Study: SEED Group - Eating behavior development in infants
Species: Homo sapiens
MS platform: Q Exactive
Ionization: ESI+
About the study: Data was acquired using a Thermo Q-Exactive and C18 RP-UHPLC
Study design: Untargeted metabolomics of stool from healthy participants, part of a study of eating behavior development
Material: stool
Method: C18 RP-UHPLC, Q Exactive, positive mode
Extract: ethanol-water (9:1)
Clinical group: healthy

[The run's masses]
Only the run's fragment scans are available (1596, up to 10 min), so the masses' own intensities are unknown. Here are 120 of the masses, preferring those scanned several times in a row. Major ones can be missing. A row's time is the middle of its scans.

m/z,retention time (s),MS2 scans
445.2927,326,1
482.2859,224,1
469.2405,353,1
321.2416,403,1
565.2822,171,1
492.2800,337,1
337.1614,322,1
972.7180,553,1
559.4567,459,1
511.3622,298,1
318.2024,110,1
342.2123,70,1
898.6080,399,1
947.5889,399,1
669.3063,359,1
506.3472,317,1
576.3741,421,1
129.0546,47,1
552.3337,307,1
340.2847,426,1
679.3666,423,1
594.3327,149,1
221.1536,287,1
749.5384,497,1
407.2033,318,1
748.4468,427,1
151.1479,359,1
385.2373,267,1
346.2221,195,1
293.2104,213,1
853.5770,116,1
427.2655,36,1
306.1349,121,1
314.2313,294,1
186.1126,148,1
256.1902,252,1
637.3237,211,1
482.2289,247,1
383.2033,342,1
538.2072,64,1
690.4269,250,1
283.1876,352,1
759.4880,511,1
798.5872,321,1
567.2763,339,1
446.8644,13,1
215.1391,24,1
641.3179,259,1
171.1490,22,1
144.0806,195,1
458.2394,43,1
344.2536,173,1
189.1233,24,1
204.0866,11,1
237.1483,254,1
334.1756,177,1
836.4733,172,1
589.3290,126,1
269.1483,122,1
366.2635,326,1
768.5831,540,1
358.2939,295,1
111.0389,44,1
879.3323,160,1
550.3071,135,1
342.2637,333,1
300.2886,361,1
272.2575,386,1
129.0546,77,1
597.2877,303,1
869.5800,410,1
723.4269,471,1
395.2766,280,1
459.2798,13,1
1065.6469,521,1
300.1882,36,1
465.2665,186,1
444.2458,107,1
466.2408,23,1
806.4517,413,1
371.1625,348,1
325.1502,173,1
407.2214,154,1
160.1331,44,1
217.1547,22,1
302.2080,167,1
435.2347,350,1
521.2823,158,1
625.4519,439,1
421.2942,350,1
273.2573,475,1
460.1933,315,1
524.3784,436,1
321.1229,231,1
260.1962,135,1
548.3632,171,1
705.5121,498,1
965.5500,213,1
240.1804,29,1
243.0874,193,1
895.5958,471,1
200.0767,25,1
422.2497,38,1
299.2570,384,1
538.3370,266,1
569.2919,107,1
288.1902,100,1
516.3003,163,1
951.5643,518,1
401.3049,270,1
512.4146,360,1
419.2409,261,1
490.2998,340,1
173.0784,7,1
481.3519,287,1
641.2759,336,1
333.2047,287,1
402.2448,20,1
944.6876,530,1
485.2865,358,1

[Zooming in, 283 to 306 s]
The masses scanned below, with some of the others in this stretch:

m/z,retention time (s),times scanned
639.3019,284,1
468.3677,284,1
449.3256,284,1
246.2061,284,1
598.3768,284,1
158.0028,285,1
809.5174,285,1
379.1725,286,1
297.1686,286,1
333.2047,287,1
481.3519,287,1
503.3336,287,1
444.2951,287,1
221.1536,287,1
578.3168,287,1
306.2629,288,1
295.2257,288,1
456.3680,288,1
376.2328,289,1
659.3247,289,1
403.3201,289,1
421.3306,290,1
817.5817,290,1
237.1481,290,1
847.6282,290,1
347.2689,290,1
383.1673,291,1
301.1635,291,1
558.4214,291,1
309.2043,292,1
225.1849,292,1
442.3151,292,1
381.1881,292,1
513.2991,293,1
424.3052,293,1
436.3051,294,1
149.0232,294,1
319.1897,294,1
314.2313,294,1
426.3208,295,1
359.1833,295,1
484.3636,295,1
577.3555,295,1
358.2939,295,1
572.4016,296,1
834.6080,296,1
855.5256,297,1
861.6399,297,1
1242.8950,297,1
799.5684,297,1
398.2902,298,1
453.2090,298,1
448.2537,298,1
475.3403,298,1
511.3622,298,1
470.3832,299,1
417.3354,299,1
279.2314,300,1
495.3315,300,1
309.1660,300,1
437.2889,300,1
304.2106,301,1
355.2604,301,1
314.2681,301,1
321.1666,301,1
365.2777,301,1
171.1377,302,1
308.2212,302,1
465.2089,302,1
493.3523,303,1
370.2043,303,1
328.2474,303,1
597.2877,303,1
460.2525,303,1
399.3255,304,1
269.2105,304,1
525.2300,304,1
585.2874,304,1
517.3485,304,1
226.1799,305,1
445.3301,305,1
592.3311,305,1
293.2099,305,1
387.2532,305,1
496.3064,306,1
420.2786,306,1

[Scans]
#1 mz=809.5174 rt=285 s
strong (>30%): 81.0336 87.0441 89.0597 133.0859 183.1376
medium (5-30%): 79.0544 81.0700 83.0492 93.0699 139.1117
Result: Best ion formula, uncertain: C48H73O10+.
Peak formulas, by exact mass:
79.0544 = C6H7+
81.0336 = C5H5O+
81.0700 = C6H9+
83.0492 = C5H7O+
87.0441 = C4H7O2+
93.0699 = C7H9+
139.1117 = C9H15O+
183.1376 = C11H19O2+

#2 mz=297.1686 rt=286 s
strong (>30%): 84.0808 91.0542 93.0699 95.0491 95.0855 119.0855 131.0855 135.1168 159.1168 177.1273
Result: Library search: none. No confident formula. Losses from the precursor: C6H10O5 to 135.1168. Low-mass fragments fit 159.1168 C12H15+, 135.1168 C10H15+, 131.0855 C10H11+, 119.0855 C9H11+, 95.0855 C7H11+, 93.0699 C7H9+, 91.0542 C7H7+, 84.0808 C5H10N+.

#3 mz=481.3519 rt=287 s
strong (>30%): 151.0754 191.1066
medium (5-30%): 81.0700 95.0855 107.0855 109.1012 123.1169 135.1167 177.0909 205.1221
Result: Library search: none. No confident formula. Low-mass fragments fit 135.1167 C10H15+, 123.1169 C9H15+, 109.1012 C8H13+, 107.0855 C8H11+, 95.0855 C7H11+, 81.0700 C6H9+.

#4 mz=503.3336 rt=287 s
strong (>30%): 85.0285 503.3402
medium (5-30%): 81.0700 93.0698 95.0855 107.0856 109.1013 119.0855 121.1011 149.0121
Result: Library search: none. Formula candidates: C25H47N2O8+, score 0.10. Low-mass fragments fit 119.0855 C9H11+, 109.1013 C8H13+, 107.0856 C8H11+, 95.0855 C7H11+, 93.0698 C7H9+, 85.0285 C4H5O2+, 81.0700 C6H9+.

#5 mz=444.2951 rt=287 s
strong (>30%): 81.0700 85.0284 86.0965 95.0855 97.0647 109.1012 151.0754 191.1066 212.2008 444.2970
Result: Best ion formula, uncertain: C23H42NO7+.
Peak formulas, by exact mass:
81.0700 = C6H9+
85.0284 = C4H5O2+
86.0965 = C5H12N+
95.0855 = C7H11+
97.0647 = C6H9O+
109.1012 = C8H13+
151.0754 = C9H11O2+
191.1066 = C12H15O2+
212.2008 = C13H26NO+
444.2970 = C23H42NO7+ precursor

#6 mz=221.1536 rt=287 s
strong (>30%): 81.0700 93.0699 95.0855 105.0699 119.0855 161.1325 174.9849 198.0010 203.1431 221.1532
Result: Composition C14H21O2+; not identified further.
Peak formulas, by exact mass:
81.0700 = C6H9+
93.0699 = C7H9+
95.0855 = C7H11+
105.0699 = C8H9+
119.0855 = C9H11+
161.1325 = C12H17+ (C2H4O2 lost)
203.1431 = C14H19O+ (H2O lost)
221.1532 = C14H21O2+ precursor

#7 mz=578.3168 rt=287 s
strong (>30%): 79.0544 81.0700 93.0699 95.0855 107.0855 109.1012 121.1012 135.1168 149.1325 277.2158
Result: Best ion formula, uncertain: C27H48NO12+.
Peak formulas, by exact mass:
79.0544 = C6H7+
81.0700 = C6H9+
93.0699 = C7H9+
95.0855 = C7H11+
107.0855 = C8H11+
109.1012 = C8H13+
135.1168 = C10H15+
149.1325 = C11H17+
277.2158 = C18H29O2+

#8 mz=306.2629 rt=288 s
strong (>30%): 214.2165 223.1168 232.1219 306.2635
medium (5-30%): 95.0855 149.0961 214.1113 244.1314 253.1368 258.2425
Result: Best ion formula, uncertain: C16H36NO4+. This scan alone may not settle the call.

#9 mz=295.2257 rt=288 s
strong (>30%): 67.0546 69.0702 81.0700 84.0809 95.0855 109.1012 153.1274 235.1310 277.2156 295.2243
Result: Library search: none. No confident formula. Losses from the precursor: H2O to 277.2156. Low-mass fragments fit 153.1274 C10H17O+, 109.1012 C8H13+, 95.0855 C7H11+, 84.0809 C5H10N+, 81.0700 C6H9+, 69.0702 C5H9+, 67.0546 C5H7+.

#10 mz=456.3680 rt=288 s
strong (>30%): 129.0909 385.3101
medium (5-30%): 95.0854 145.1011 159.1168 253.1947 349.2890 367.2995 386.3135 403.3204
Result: [M+NH4]+ of C26H46O5; a weak lead is CC(O)C(O)CCC(C)C1CCC2C3C(O)CC4CC(O)CCC4(C)C3CC(O)C12C or something close to it. Likely class: Steroids and steroid derivatives.
Ranked candidates for C26H46O5 [M+NH4]+:
CC(O)C(O)CCC(C)C1CCC2C3C(O)CC4CC(O)CCC4(C)C3CC(O)C12C: 0.22
CC(CCC(O)CCO)C1CCC2C3C(O)CC4CC(O)CCC4(C)C3CC(O)C12C: 0.13
none of these: 0.65
Peak formulas, by exact mass:
95.0854 = C7H11+
129.0909 = C7H13O2+
145.1011 = C11H13+
159.1168 = C12H15+
367.2995 = C26H39O+
385.3101 = C26H41O2+
403.3204 = C26H43O3+ (2 H2O + NH3 lost)

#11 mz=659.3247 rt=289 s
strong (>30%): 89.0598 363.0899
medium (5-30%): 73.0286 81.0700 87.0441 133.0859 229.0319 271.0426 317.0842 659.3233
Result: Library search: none. No confident formula. Low-mass fragments fit 89.0598 C4H9O2+, 87.0441 C4H7O2+, 81.0700 C6H9+, 73.0286 C3H5O2+.

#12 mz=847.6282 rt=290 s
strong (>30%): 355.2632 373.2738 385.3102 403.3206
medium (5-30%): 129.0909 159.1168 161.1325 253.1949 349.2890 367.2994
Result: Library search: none. No confident formula. Low-mass fragments fit 161.1325 C12H17+, 159.1168 C12H15+.

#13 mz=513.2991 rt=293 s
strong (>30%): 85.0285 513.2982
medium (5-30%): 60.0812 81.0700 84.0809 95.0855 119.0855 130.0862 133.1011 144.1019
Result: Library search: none. Formula candidates: C26H45N2O6S+, score 0.39. Low-mass fragments fit 144.1019 C7H14NO2+, 130.0862 C6H12NO2+, 119.0855 C9H11+, 95.0855 C7H11+, 85.0285 C4H5O2+, 84.0809 C5H10N+, 81.0700 C6H9+, 60.0812 C3H10N+.

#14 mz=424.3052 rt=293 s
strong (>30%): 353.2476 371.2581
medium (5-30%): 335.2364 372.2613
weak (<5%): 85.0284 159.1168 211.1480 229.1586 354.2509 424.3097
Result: Likely 3-Dehydrocholic acid, CC(CCC(=O)O)C1CCC2C3C(O)CC4CC(=O)CCC4(C)C3CC(O)C12C or a close isomer (C24H38O5, [M+NH4]+). Likely class: Steroids and steroid derivatives.
Ranked candidates for C24H38O5 [M+NH4]+:
3-Dehydrocholic acid, CC(CCC(=O)O)C1CCC2C3C(O)CC4CC(=O)CCC4(C)C3CC(O)C12C: 0.31
none of these: 0.69
Peak formulas, by exact mass:
335.2364 = C24H31O+
353.2476 = C24H33O2+
371.2581 = C24H35O3+ (2 H2O + NH3 lost)
424.3097 = C24H42NO5+ precursor

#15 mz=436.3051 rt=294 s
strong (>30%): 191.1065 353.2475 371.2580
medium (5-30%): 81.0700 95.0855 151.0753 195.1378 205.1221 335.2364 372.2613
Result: Best ion formula, uncertain: C25H42NO5+. This scan alone may not settle the call.
Peak formulas, by exact mass:
81.0700 = C6H9+
95.0855 = C7H11+
151.0753 = C9H11O2+
191.1065 = C12H15O2+
195.1378 = C12H19O2+
205.1221 = C13H17O2+
335.2364 = C24H31O+
353.2475 = C24H33O2+
371.2580 = C24H35O3+

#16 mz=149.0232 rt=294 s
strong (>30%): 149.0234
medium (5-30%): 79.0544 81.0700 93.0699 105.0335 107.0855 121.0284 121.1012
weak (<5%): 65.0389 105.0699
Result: Composition C8H5O3+; not identified further.

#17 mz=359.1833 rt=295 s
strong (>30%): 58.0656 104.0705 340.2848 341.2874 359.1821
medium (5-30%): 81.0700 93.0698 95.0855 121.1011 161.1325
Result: Best ion formula, uncertain: C19H28NaO5+. This scan alone may not settle the call.

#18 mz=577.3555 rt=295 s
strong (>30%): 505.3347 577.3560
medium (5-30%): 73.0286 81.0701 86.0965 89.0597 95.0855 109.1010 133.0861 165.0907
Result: Best ion formula, uncertain: C40H46N2Na+. Another ion of the same compound would help confirm this.

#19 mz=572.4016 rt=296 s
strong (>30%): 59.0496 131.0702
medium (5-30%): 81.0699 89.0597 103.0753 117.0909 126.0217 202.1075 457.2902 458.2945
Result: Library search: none. No confident formula. Low-mass fragments fit 131.0702 C6H11O3+, 103.0753 C5H11O2+, 89.0597 C4H9O2+, 81.0699 C6H9+, 59.0496 C3H7O+.

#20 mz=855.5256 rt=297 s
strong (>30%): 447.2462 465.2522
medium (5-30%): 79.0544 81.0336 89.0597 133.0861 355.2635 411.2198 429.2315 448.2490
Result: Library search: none. No confident formula. Low-mass fragments fit 89.0597 C4H9O2+, 81.0336 C5H5O+, 79.0544 C6H7+.

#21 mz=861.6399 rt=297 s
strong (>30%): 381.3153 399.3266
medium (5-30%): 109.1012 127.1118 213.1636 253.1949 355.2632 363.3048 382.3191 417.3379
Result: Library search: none. No confident formula. Low-mass fragments fit 127.1118 C8H15O+, 109.1012 C8H13+.

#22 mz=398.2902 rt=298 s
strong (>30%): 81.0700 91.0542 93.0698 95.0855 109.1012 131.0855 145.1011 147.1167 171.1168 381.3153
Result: C22H40NO5+; most likely C22H36O5 as [M+NH4]+. No structure assigned.
Peak formulas, by exact mass:
81.0700 = C6H9+
91.0542 = C7H7+
93.0698 = C7H9+
95.0855 = C7H11+
109.1012 = C8H13+
131.0855 = C10H11+
145.1011 = C11H13+
147.1167 = C11H15+
171.1168 = C13H15+

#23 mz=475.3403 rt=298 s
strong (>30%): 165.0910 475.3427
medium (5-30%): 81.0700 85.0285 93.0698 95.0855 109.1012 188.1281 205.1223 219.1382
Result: C29H47O5+; most likely C29H46O5 as [M+H]+. No structure assigned. This scan alone may not settle the call.
Peak formulas, by exact mass:
81.0700 = C6H9+
85.0285 = C4H5O2+
93.0698 = C7H9+
95.0855 = C7H11+
109.1012 = C8H13+
165.0910 = C10H13O2+
205.1223 = C13H17O2+
219.1382 = C14H19O2+
475.3427 = C29H47O5+ precursor

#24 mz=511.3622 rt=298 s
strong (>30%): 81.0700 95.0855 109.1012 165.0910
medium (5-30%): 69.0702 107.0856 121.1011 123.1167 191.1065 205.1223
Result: C29H51O7+; most likely C29H50O7 as [M+H]+. No structure assigned.
Ranked candidates for C29H50O7 [M+H]+:
CC1=C(C)C(=O)C(CCC(C)(O)CCCC(C)(O)CCCC(C)(O)CCC(O)C(C)(C)O)=C(C)C1=O (in silico): 0.12
none of these: 0.88
Peak formulas, by exact mass:
69.0702 = C5H9+
81.0700 = C6H9+
95.0855 = C7H11+
107.0856 = C8H11+
109.1012 = C8H13+
123.1167 = C9H15+
165.0910 = C10H13O2+
191.1065 = C12H15O2+
205.1223 = C13H17O2+

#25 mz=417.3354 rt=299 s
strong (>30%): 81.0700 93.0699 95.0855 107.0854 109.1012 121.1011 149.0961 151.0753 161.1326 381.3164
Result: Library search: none. No confident formula. Low-mass fragments fit 161.1326 C12H17+, 149.0961 C10H13O+, 109.1012 C8H13+, 107.0854 C8H11+, 95.0855 C7H11+, 93.0699 C7H9+, 81.0700 C6H9+.

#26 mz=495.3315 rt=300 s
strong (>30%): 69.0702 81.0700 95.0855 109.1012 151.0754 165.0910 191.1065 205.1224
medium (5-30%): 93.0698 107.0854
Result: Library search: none. No confident formula. Low-mass fragments fit 109.1012 C8H13+, 107.0854 C8H11+, 95.0855 C7H11+, 93.0698 C7H9+, 81.0700 C6H9+, 69.0702 C5H9+.

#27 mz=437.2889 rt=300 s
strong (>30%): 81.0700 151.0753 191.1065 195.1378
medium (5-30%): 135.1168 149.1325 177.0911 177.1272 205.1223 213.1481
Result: C25H41O6+; most likely C25H40O6 as [M+H]+. No structure assigned.
Peak formulas, by exact mass:
81.0700 = C6H9+
135.1168 = C10H15+
149.1325 = C11H17+
151.0753 = C9H11O2+
177.0911 = C11H13O2+
177.1272 = C12H17O+
191.1065 = C12H15O2+
195.1378 = C12H19O2+
205.1223 = C13H17O2+
213.1481 = C12H21O3+

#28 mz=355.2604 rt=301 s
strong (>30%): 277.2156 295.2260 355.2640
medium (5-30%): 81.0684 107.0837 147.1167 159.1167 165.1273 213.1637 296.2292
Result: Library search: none. Formula candidates: C19H35N2O4+, score 0.11. Low-mass fragments fit 159.1167 C12H15+, 147.1167 C11H15+.

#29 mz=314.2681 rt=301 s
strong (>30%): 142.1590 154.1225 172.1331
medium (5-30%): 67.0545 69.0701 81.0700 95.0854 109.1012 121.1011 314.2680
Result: Composition C18H36NO3+; not identified further.
Peak formulas, by exact mass:
67.0545 = C5H7+
69.0701 = C5H9+
81.0700 = C6H9+
95.0854 = C7H11+
109.1012 = C8H13+
142.1590 = C9H20N+
154.1225 = C9H16NO+
172.1331 = C9H18NO2+
314.2680 = C18H36NO3+ precursor

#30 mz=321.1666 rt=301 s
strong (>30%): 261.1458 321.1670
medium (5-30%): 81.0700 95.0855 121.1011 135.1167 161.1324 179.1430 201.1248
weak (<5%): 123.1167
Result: C16H26NaO5+; most likely C16H26O5 as [M+Na]+. No structure assigned.
Peak formulas, by exact mass:
81.0700 = C6H9+
95.0855 = C7H11+
123.1167 = C9H15+
135.1167 = C10H15+
161.1324 = C12H17+
179.1430 = C12H19O+
201.1248 = C12H18NaO+
261.1458 = C14H22NaO3+ (C2H4O2 lost)
321.1670 = C16H26NaO5+ precursor

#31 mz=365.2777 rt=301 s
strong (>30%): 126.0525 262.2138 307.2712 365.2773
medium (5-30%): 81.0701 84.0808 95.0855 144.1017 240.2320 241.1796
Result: Likely Lauramidopropyl betaine, CCCCCCCCCCCC(=O)NCCC[N+](C)(C)CC(=O)[O-] or a close isomer (C19H38N2O3, [M+Na]+). Likely class: Carboxylic acids and derivatives.
Peak formulas, by exact mass:
81.0701 = C6H9+
84.0808 = C5H10N+
95.0855 = C7H11+
126.0525 = C4H9NNaO2+
144.1017 = C7H14NO2+
240.2320 = C15H30NO+
241.1796 = C14H25O3+
262.2138 = C15H29NNaO+
307.2712 = C17H36N2NaO+ (C2H2O2 lost)
365.2773 = C19H38N2NaO3+ precursor

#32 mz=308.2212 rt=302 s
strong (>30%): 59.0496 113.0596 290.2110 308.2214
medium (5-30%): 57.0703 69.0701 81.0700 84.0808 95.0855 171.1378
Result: Composition C18H30NO3+; not identified further.
Peak formulas, by exact mass:
57.0703 = C4H9+
59.0496 = C3H7O+
69.0701 = C5H9+
81.0700 = C6H9+
84.0808 = C5H10N+
95.0855 = C7H11+
113.0596 = C6H9O2+
171.1378 = C10H19O2+
290.2110 = C18H28NO2+ (H2O lost)
308.2214 = C18H30NO3+ precursor

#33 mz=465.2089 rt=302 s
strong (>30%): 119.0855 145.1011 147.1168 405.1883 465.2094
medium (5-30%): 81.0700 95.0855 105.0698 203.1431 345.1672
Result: C22H34NaO9+; most likely C22H34O9 as [M+Na]+. No structure assigned.
Peak formulas, by exact mass:
81.0700 = C6H9+
95.0855 = C7H11+
105.0698 = C8H9+
119.0855 = C9H11+
145.1011 = C11H13+
147.1168 = C11H15+
203.1431 = C14H19O+
345.1672 = C18H26NaO5+
405.1883 = C20H30NaO7+ (C2H4O2 lost)
465.2094 = C22H34NaO9+ precursor

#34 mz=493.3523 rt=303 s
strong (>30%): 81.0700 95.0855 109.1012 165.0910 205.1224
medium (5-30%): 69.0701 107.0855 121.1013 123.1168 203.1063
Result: Appears at about the same time as scan 24, and the two masses fit one molecule, C29H50O7, as [M+H]+ there and [M+H-H2O]+ here. That would make the ion C29H49O6+.
Peak formulas, by exact mass:
69.0701 = C5H9+
81.0700 = C6H9+
95.0855 = C7H11+
107.0855 = C8H11+
109.1012 = C8H13+
123.1168 = C9H15+
165.0910 = C10H13O2+
203.1063 = C13H15O2+
205.1224 = C13H17O2+

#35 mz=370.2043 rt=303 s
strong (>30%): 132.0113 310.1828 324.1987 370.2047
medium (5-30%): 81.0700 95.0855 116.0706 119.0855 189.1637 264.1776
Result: C19H32NO4S+; most likely C19H31NO4S as [M+H]+. No structure assigned. Likely class: Carboxylic acids and derivatives.
Peak formulas, by exact mass:
81.0700 = C6H9+
95.0855 = C7H11+
116.0706 = C5H10NO2+
119.0855 = C9H11+
132.0113 = C4H6NO2S+
189.1637 = C14H21+
264.1776 = C16H26NS+
310.1828 = C17H28NO2S+ (C2H4O2 lost)
324.1987 = C18H30NO2S+ (CH2O2 lost)
370.2047 = C19H32NO4S+ precursor

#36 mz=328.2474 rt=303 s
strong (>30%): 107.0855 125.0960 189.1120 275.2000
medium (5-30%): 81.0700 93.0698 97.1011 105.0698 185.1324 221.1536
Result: C18H34NO4+; most likely C18H30O4 as [M+NH4]+. No structure assigned.
Peak formulas, by exact mass:
81.0700 = C6H9+
93.0698 = C7H9+
97.1011 = C7H13+
105.0698 = C8H9+
107.0855 = C8H11+
125.0960 = C8H13O+
189.1120 = C9H17O4+
275.2000 = C18H27O2+ (2 H2O + NH3 lost)

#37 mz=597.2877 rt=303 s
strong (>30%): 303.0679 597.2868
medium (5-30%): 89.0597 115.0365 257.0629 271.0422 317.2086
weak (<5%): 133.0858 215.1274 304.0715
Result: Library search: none. Formula candidates: C28H46NaO12+, score 0.18. Low-mass fragments fit 89.0597 C4H9O2+.

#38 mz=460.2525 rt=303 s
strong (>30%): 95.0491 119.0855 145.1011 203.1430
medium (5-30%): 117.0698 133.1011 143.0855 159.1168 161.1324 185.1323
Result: Elutes with scan 33, and the two masses fit one molecule, C22H34O9, as [M+Na]+ there and [M+NH4]+ here. So this ion is probably C22H38NO9+.
Peak formulas, by exact mass:
95.0491 = C6H7O+
117.0698 = C9H9+
119.0855 = C9H11+
143.0855 = C11H11+
145.1011 = C11H13+
159.1168 = C12H15+
161.1324 = C12H17+
185.1323 = C14H17+
203.1430 = C14H19O+

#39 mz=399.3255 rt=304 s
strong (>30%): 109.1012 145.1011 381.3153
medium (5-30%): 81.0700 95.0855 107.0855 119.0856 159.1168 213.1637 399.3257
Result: Composition C27H43O2+; not identified further. Likely class: Steroids and steroid derivatives.
Peak formulas, by exact mass:
81.0700 = C6H9+
95.0855 = C7H11+
107.0855 = C8H11+
109.1012 = C8H13+
119.0856 = C9H11+
145.1011 = C11H13+
159.1168 = C12H15+
213.1637 = C16H21+
381.3153 = C27H41O+ (H2O lost)
399.3257 = C27H43O2+ precursor

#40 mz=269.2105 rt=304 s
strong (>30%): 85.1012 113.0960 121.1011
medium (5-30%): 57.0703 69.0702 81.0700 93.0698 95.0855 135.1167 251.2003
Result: Composition C16H29O3+; not identified further.
Peak formulas, by exact mass:
57.0703 = C4H9+
69.0702 = C5H9+
81.0700 = C6H9+
85.1012 = C6H13+
93.0698 = C7H9+
95.0855 = C7H11+
113.0960 = C7H13O+
135.1167 = C10H15+
251.2003 = C16H27O2+ (H2O lost)

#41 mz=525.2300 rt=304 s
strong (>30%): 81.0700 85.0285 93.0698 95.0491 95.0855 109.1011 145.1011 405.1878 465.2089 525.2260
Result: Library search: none. Formula candidates: C21H37N2O13+, score 0.37. Losses from the precursor: C2H4O2 to 465.2089. Low-mass fragments fit 145.1011 C11H13+, 109.1011 C8H13+, 95.0855 C7H11+, 93.0698 C7H9+, 85.0285 C4H5O2+, 81.0700 C6H9+.

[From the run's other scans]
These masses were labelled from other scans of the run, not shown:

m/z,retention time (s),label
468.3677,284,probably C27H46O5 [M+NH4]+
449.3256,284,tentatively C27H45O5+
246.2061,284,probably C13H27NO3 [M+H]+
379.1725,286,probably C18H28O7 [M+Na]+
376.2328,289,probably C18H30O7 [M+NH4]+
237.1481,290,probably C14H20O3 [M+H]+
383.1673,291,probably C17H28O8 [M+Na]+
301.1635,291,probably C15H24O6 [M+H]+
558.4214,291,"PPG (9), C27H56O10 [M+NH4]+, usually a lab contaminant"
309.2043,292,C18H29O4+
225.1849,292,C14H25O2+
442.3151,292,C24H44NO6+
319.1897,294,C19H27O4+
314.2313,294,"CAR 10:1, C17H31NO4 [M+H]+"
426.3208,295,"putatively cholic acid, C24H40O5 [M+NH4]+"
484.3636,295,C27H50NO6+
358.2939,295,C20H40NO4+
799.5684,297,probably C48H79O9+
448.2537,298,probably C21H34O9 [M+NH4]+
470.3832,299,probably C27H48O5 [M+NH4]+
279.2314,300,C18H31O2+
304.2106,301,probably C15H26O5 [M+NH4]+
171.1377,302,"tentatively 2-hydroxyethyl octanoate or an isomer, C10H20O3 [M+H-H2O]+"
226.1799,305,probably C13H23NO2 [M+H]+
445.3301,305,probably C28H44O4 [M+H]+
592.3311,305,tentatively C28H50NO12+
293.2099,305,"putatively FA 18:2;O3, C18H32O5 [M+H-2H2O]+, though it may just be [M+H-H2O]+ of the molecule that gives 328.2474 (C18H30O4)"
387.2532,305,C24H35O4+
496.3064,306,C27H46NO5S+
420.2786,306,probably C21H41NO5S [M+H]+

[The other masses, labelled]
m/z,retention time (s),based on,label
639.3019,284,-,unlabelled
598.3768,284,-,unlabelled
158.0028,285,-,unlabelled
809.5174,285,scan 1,tentatively C48H73O10+
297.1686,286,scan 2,unlabelled
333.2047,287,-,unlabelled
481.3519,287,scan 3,unlabelled
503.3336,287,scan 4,unlabelled
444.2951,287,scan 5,tentatively C23H42NO7+
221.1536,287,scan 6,C14H21O2+
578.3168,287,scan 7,tentatively C27H48NO12+
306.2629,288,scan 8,tentatively C16H36NO4+
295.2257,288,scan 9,unlabelled
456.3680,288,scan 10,"tentatively CC(O)C(O)CCC(C)C1CCC2C3C(O)CC4CC(O)CCC4(C)C3CC(O)C12C or an isomer, C26H46O5 [M+NH4]+"
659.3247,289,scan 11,unlabelled
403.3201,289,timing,probably [M+H-2H2O]+ of the molecule that gives 456.3680 (C26H46O5)
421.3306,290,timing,probably [M+H-H2O]+ of the molecule that gives 456.3680 (C26H46O5)
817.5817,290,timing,probably [2M+H]+ of the molecule that gives 426.3208 (putatively cholic acid)
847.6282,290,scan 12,unlabelled
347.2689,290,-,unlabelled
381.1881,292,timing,probably [M+Na]+ of the molecule that gives 376.2328 (C18H30O7)
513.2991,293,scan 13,unlabelled
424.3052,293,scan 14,"likely 3-Dehydrocholic acid or an isomer, C24H38O5 [M+NH4]+"
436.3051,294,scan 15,tentatively C25H42NO5+
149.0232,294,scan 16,probably C8H5O3+
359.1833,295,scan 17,tentatively C19H28NaO5+
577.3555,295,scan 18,tentatively C40H46N2Na+
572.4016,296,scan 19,unlabelled
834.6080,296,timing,probably [2M+NH4]+ of the molecule that gives 426.3208 (putatively cholic acid)
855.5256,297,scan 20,unlabelled
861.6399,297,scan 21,unlabelled
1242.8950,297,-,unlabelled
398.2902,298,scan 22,probably C22H36O5 [M+NH4]+
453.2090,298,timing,probably [M+Na]+ of the molecule that gives 448.2537 (C21H34O9)
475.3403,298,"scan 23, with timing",probably [M+H-2H2O]+ of the molecule that gives 511.3622 (C29H50O7)
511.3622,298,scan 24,probably C29H50O7 [M+H]+
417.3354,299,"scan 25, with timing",probably [M+H-2H2O]+ of the molecule that gives 470.3832 (C27H48O5)
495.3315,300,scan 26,unlabelled
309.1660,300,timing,probably [M+Na]+ of the molecule that gives 304.2106 (C15H26O5)
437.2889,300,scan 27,probably C25H40O6 [M+H]+
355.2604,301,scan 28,unlabelled
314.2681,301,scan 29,C18H36NO3+
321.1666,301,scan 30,probably C16H26O5 [M+Na]+
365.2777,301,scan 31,"likely Lauramidopropyl betaine or an isomer, C19H38N2O3 [M+Na]+, usually a lab contaminant"
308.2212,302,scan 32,C18H30NO3+
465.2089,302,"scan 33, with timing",probably [M+Na]+ of the molecule that gives 460.2525 (C22H34O9)
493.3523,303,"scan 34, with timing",probably [M+H-H2O]+ of the molecule that gives 511.3622 (C29H50O7)
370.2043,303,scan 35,probably C19H31NO4S [M+H]+
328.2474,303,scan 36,probably C18H30O4 [M+NH4]+
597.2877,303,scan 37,unlabelled
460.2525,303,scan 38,probably C22H34O9 [M+NH4]+
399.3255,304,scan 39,C27H43O2+
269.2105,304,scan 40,C16H29O3+
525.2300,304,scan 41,unlabelled
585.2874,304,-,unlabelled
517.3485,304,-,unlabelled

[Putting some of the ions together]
- At 288 s, 3 masses probably come from one molecule, tentatively CC(O)C(O)CCC(C)C1CCC2C3C(O)CC4CC(O)CCC4(C)C3CC(O)C12C or an isomer (C26H46O5): 456.3680 [M+NH4]+, 421.3306 [M+H-H2O]+ and 403.3201 [M+H-2H2O]+.
- At 289 s, 2 masses probably come from one molecule, C18H30O7: 376.2328 [M+NH4]+ and 381.1881 [M+Na]+.
- At 295 s, 3 masses probably come from one molecule, putatively cholic acid (C24H40O5): 426.3208 [M+NH4]+, 817.5817 [2M+H]+ and 834.6080 [2M+NH4]+.
- At 298 s, 2 masses probably come from one molecule, C21H34O9: 448.2537 [M+NH4]+ and 453.2090 [M+Na]+.
- At 298 s, 3 masses probably come from one molecule, C29H50O7: 511.3622 [M+H]+, 493.3523 [M+H-H2O]+ and 475.3403 [M+H-2H2O]+.
- At 299 s, 2 masses probably come from one molecule, C27H48O5: 470.3832 [M+NH4]+ and 417.3354 [M+H-2H2O]+.
- At 301 s, 2 masses probably come from one molecule, C15H26O5: 304.2106 [M+NH4]+ and 309.1660 [M+Na]+.
- At 303 s, 2 masses probably come from one molecule, C22H34O9: 460.2525 [M+NH4]+ and 465.2089 [M+Na]+.